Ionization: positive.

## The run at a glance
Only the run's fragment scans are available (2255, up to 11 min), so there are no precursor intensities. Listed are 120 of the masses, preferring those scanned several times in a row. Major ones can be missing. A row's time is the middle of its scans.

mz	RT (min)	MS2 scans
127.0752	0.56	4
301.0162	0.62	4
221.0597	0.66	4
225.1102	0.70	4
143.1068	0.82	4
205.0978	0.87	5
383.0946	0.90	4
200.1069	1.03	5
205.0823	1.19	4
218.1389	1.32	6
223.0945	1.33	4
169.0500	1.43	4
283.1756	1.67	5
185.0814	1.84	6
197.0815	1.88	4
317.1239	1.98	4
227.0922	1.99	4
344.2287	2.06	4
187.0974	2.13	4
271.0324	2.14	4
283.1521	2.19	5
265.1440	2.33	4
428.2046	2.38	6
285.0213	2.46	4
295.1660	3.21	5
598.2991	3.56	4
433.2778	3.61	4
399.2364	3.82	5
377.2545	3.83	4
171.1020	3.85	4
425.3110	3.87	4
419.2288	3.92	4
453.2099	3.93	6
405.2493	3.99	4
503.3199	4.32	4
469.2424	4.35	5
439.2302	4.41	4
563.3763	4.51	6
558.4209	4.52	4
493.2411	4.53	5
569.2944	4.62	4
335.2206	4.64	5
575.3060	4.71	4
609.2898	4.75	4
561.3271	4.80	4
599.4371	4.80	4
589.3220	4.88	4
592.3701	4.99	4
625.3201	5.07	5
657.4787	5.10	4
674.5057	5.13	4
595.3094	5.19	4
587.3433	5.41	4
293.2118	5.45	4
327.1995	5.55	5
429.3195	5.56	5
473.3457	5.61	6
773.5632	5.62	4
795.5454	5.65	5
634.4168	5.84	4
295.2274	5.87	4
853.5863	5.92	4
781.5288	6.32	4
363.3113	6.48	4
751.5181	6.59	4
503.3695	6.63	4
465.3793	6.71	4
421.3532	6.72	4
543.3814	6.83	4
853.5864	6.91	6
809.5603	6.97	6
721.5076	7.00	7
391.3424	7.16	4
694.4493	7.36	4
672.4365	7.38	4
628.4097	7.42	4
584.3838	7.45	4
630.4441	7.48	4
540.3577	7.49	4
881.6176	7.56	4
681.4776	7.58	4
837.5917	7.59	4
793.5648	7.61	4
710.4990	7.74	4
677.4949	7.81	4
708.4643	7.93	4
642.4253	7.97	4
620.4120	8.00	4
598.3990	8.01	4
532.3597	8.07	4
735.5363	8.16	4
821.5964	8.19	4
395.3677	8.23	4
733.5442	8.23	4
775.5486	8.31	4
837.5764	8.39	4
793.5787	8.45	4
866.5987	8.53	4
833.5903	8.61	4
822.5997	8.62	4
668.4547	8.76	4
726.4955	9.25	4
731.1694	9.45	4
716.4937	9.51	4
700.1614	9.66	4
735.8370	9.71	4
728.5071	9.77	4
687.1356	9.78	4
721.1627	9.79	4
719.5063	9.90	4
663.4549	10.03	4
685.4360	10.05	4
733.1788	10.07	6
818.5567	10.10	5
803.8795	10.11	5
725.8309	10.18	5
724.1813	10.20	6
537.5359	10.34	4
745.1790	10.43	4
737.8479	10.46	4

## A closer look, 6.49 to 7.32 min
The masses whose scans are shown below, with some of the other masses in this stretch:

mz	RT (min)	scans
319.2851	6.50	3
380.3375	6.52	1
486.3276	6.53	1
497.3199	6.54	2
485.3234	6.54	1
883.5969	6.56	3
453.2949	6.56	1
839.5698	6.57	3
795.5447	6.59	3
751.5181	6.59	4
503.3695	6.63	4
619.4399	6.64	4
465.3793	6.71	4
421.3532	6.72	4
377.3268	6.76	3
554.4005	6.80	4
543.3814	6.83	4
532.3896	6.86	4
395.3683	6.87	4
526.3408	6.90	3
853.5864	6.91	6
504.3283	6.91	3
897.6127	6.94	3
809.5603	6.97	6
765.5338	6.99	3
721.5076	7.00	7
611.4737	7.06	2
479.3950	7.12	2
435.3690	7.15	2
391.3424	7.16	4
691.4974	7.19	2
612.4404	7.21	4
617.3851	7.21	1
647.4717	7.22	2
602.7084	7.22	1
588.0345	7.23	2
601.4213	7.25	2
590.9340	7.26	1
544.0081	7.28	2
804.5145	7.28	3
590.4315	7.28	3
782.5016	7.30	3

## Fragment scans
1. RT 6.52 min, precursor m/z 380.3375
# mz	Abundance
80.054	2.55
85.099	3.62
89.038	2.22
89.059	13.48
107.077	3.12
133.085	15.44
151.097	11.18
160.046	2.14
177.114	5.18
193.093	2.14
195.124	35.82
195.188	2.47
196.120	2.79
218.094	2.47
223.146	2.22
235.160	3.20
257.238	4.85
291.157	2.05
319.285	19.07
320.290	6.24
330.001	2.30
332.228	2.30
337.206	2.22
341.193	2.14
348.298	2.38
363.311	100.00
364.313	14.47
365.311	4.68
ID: Likely 3,6,9,12-Tetraoxatetracosan-1-ol, CCCCCCCCCCCCOCCOCCOCCOCCO or a close isomer (C20H42O5, [M+NH4]+). Confidence 0.81. Likely class: Organooxygen compounds.
Fragment ions: 363.311 C20H43O5+ (NH3 lost) | 319.285 C18H39O4+ (C2H7NO lost) | 151.097 C6H15O4+

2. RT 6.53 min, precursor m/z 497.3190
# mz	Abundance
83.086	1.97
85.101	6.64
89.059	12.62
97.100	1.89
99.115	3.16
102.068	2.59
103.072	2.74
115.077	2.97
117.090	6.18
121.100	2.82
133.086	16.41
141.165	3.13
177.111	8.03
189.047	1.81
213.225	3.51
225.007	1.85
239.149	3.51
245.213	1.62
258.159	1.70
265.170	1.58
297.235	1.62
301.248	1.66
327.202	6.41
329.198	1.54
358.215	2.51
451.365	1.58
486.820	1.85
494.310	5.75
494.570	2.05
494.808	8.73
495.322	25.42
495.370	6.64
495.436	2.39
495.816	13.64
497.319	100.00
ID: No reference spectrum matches. No confident formula. By mass alone: 133.086 C6H13O3+, 89.059 C4H9O2+, 85.101 C6H13+, 83.086 C6H11+. Possible markers: 133.086 (polyethylene glycol unit), 89.059 (polyethylene glycol unit).

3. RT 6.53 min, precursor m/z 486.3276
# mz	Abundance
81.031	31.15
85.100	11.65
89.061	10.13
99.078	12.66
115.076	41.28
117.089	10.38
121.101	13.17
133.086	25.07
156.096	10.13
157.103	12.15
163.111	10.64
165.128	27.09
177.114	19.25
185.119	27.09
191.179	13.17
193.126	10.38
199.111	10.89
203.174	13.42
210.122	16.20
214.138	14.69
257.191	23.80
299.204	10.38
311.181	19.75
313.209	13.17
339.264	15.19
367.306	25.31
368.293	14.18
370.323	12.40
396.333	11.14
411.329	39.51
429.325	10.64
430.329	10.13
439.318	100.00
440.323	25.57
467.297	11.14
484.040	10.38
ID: Ion formula probably C22H48NO10+. The call may need more than this one scan.

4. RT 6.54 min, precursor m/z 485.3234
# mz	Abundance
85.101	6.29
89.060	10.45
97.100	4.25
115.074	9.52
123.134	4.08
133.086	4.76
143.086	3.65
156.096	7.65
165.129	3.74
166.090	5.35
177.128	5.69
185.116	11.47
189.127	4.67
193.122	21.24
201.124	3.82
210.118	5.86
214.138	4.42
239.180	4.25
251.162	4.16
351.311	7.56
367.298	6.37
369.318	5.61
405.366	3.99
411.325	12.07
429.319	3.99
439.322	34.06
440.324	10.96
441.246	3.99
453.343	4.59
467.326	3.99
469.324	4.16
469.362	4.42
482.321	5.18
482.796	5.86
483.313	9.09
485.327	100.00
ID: Composition C30H45O5+; not identified further. This scan alone may not settle the call. Confidence 0.95.
Fragment ions: 485.327 C30H45O5+ (precursor) | 439.322 C29H43O3+ (CH2O2 lost) | 411.325 C28H43O2+ (C2H2O3 lost) | 367.298 C26H39O+ (C4H6O4 lost) | 239.180 C18H23+ | 193.122 C12H17O2+ | 189.127 C13H17O+ | 185.116 C10H17O3+ | 177.128 C12H17O+ | 143.086 C11H11+ | 115.074 C6H11O2+ | 97.100 C7H13+ | 85.101 C6H13+

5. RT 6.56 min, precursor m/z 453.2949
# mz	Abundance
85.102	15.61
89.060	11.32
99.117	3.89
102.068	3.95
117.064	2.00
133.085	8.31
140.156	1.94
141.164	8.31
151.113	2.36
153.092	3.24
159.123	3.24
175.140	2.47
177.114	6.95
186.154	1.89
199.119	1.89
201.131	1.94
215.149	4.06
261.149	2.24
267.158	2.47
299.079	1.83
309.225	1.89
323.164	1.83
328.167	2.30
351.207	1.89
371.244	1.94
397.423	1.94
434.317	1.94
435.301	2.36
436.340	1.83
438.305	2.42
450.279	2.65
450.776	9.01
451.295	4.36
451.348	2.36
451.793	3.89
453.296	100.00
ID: Ion formula probably C27H42NaO4+. This scan alone may not settle the call.

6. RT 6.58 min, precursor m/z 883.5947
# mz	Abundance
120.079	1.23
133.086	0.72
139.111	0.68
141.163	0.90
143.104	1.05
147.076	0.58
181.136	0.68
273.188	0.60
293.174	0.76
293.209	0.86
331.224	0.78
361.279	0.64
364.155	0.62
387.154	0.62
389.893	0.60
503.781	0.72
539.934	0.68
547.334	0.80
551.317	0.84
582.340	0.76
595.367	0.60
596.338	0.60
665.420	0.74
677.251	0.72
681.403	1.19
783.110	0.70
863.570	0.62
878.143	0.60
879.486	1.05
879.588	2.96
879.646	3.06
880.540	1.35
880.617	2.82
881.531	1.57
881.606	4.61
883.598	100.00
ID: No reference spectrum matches. No confident formula. By mass alone: 147.076 C5H11N2O3+, 141.163 C10H21+, 139.111 C9H15O+, 133.086 C6H13O3+. Possible markers: 133.086 (polyethylene glycol unit).

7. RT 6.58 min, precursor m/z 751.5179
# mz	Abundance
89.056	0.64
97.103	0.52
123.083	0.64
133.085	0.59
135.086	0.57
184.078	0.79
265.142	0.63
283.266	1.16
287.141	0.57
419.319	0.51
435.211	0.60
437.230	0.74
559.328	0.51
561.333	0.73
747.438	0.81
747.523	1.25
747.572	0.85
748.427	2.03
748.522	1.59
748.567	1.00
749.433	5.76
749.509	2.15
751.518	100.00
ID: Composition C37H76NaO13+; not identified further. Another ion of the same compound would help confirm this.

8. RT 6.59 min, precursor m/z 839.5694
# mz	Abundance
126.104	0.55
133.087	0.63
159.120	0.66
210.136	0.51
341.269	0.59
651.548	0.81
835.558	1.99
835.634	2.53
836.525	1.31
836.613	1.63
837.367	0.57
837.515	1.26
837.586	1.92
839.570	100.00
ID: Ion formula probably C41H84NaO15+. Another ion of the same compound would help confirm this.

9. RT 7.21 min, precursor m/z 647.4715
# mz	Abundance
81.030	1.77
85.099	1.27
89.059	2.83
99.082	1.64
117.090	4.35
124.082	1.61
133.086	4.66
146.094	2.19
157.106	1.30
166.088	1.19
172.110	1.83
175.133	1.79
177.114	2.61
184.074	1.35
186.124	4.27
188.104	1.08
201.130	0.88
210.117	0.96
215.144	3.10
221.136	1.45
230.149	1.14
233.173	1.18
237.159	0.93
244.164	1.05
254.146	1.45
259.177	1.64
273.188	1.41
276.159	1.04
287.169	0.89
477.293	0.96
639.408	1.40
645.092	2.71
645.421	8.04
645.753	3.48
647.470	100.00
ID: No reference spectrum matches. No confident formula. By mass alone: 133.086 C6H13O3+, 89.059 C4H9O2+. Possible markers: 133.086 (polyethylene glycol unit), 89.059 (polyethylene glycol unit).

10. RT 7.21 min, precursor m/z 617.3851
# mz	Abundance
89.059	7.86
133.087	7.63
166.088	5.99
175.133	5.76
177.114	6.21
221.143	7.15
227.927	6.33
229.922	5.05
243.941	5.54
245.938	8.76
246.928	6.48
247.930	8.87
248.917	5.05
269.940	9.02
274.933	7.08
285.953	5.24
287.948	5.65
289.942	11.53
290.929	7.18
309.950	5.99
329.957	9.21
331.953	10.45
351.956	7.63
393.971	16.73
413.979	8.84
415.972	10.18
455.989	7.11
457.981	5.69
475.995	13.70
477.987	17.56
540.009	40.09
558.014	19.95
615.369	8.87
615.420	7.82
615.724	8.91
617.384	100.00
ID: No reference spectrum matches. No confident formula. By mass alone: 89.059 C4H9O2+. Possible markers: 89.059 (polyethylene glycol unit).

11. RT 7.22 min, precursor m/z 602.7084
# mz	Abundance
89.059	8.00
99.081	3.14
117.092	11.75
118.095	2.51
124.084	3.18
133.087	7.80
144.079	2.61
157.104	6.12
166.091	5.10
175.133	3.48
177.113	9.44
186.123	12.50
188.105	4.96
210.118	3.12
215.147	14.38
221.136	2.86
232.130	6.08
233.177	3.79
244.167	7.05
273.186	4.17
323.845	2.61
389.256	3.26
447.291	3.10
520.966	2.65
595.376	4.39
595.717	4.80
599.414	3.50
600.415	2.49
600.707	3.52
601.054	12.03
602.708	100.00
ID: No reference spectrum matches. No confident formula. By mass alone: 99.081 C6H11O+, 89.059 C4H9O2+. Possible markers: 89.059 (polyethylene glycol unit).

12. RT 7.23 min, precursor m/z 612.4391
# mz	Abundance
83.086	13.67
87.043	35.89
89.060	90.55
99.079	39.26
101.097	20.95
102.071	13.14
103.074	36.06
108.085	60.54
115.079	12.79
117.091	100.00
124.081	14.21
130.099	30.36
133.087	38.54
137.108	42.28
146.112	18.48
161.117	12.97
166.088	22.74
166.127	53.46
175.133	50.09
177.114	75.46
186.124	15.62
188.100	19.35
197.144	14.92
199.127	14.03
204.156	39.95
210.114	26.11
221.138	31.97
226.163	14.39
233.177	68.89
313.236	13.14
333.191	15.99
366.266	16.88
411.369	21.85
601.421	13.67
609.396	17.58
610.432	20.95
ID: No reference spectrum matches. No confident formula. By mass alone: 161.117 C8H17O3+, 117.091 C6H13O2+, 89.060 C4H9O2+, 87.043 C4H7O2+, 83.086 C6H11+. Possible markers: 89.060 (polyethylene glycol unit).

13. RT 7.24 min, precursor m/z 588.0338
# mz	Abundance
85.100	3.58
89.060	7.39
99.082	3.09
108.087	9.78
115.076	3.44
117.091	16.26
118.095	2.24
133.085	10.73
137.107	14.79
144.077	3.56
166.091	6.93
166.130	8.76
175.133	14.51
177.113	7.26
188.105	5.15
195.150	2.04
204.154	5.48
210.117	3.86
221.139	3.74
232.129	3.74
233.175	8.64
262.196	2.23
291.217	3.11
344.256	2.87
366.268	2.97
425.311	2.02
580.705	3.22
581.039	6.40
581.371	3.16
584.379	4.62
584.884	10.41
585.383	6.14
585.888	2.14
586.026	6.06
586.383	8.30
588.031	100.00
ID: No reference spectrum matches. No confident formula. By mass alone: 144.077 C5H10N3O2+, 137.107 C8H13N2+, 89.060 C4H9O2+. Possible markers: 89.060 (polyethylene glycol unit).

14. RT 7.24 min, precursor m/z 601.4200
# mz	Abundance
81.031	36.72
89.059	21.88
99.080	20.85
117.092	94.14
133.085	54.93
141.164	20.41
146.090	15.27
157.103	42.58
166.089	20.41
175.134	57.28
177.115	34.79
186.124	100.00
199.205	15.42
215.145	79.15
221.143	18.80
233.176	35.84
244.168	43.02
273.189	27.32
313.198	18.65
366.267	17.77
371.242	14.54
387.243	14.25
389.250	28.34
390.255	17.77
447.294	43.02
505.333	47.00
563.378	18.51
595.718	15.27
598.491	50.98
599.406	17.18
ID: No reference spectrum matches. No confident formula. By mass alone: 141.164 C10H21+, 89.059 C4H9O2+. Possible markers: 89.059 (polyethylene glycol unit).

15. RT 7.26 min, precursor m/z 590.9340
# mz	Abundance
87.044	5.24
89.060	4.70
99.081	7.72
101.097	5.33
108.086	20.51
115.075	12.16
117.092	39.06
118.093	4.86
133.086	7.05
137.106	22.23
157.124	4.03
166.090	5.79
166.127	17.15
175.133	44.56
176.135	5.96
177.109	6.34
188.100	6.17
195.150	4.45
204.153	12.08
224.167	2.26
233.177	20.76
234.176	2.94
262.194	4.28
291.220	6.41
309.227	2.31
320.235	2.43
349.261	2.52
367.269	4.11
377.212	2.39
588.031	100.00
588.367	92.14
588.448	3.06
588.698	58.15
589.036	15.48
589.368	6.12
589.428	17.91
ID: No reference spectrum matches. No confident formula. By mass alone: 137.106 C8H13N2+, 133.086 C6H13O3+, 99.081 C6H11O+, 87.044 C4H7O2+.

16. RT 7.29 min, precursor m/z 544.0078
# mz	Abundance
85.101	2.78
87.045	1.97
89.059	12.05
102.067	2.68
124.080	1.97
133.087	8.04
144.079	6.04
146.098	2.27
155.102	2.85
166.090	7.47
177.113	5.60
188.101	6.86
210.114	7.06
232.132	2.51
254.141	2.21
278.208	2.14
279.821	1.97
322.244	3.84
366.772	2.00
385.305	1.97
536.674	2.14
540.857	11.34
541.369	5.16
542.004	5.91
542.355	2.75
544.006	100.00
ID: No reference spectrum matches. No confident formula. By mass alone: 89.059 C4H9O2+, 85.101 C6H13+. Possible markers: 89.059 (polyethylene glycol unit).

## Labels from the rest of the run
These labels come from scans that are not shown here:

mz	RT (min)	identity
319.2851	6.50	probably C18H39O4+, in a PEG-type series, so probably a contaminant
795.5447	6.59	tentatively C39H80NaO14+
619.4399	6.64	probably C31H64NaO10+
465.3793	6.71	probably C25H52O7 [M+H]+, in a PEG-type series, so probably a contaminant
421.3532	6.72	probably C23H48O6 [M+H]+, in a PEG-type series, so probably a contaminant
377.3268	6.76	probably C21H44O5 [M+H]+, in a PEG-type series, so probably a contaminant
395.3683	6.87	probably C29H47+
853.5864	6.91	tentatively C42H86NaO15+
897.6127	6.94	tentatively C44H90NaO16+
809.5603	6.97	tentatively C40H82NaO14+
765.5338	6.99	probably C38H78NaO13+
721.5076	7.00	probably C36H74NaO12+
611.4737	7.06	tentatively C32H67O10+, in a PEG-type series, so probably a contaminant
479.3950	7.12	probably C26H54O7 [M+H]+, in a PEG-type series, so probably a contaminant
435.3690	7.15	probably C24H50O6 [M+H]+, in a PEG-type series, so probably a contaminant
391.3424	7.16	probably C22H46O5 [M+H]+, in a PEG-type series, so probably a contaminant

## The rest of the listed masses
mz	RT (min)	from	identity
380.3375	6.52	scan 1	likely 3,6,9,12-Tetraoxatetracosan-1-ol or an isomer, C20H42O5 [M+NH4]+, usually a lab contaminant
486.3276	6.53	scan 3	tentatively C22H48NO10+
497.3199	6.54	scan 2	not assigned
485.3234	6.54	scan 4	probably C30H45O5+
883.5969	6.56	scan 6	not assigned
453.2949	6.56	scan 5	tentatively C27H42NaO4+
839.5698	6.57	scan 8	tentatively C41H84NaO15+
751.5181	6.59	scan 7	probably C37H76NaO13+
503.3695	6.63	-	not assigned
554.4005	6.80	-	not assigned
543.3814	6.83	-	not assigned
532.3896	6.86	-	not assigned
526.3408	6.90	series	likely an ethoxylated polymer, one of a series 44.026 Da apart in neutral mass
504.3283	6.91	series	likely an ethoxylated polymer, one of a series 44.026 Da apart in neutral mass
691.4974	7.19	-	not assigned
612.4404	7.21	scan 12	not assigned
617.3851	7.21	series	likely an ethoxylated polymer, one of a series 44.026 Da apart in neutral mass
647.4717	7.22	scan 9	not assigned
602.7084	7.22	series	likely an ethoxylated polymer, one of a series 44.026 Da apart in neutral mass
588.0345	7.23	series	likely an ethoxylated polymer, one of a series 44.026 Da apart in neutral mass
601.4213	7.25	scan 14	not assigned
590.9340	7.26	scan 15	not assigned
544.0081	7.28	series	likely an ethoxylated polymer, one of a series 44.026 Da apart in neutral mass
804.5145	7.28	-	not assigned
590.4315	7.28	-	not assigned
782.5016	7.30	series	likely an ethoxylated polymer, one of a series 44.026 Da apart in neutral mass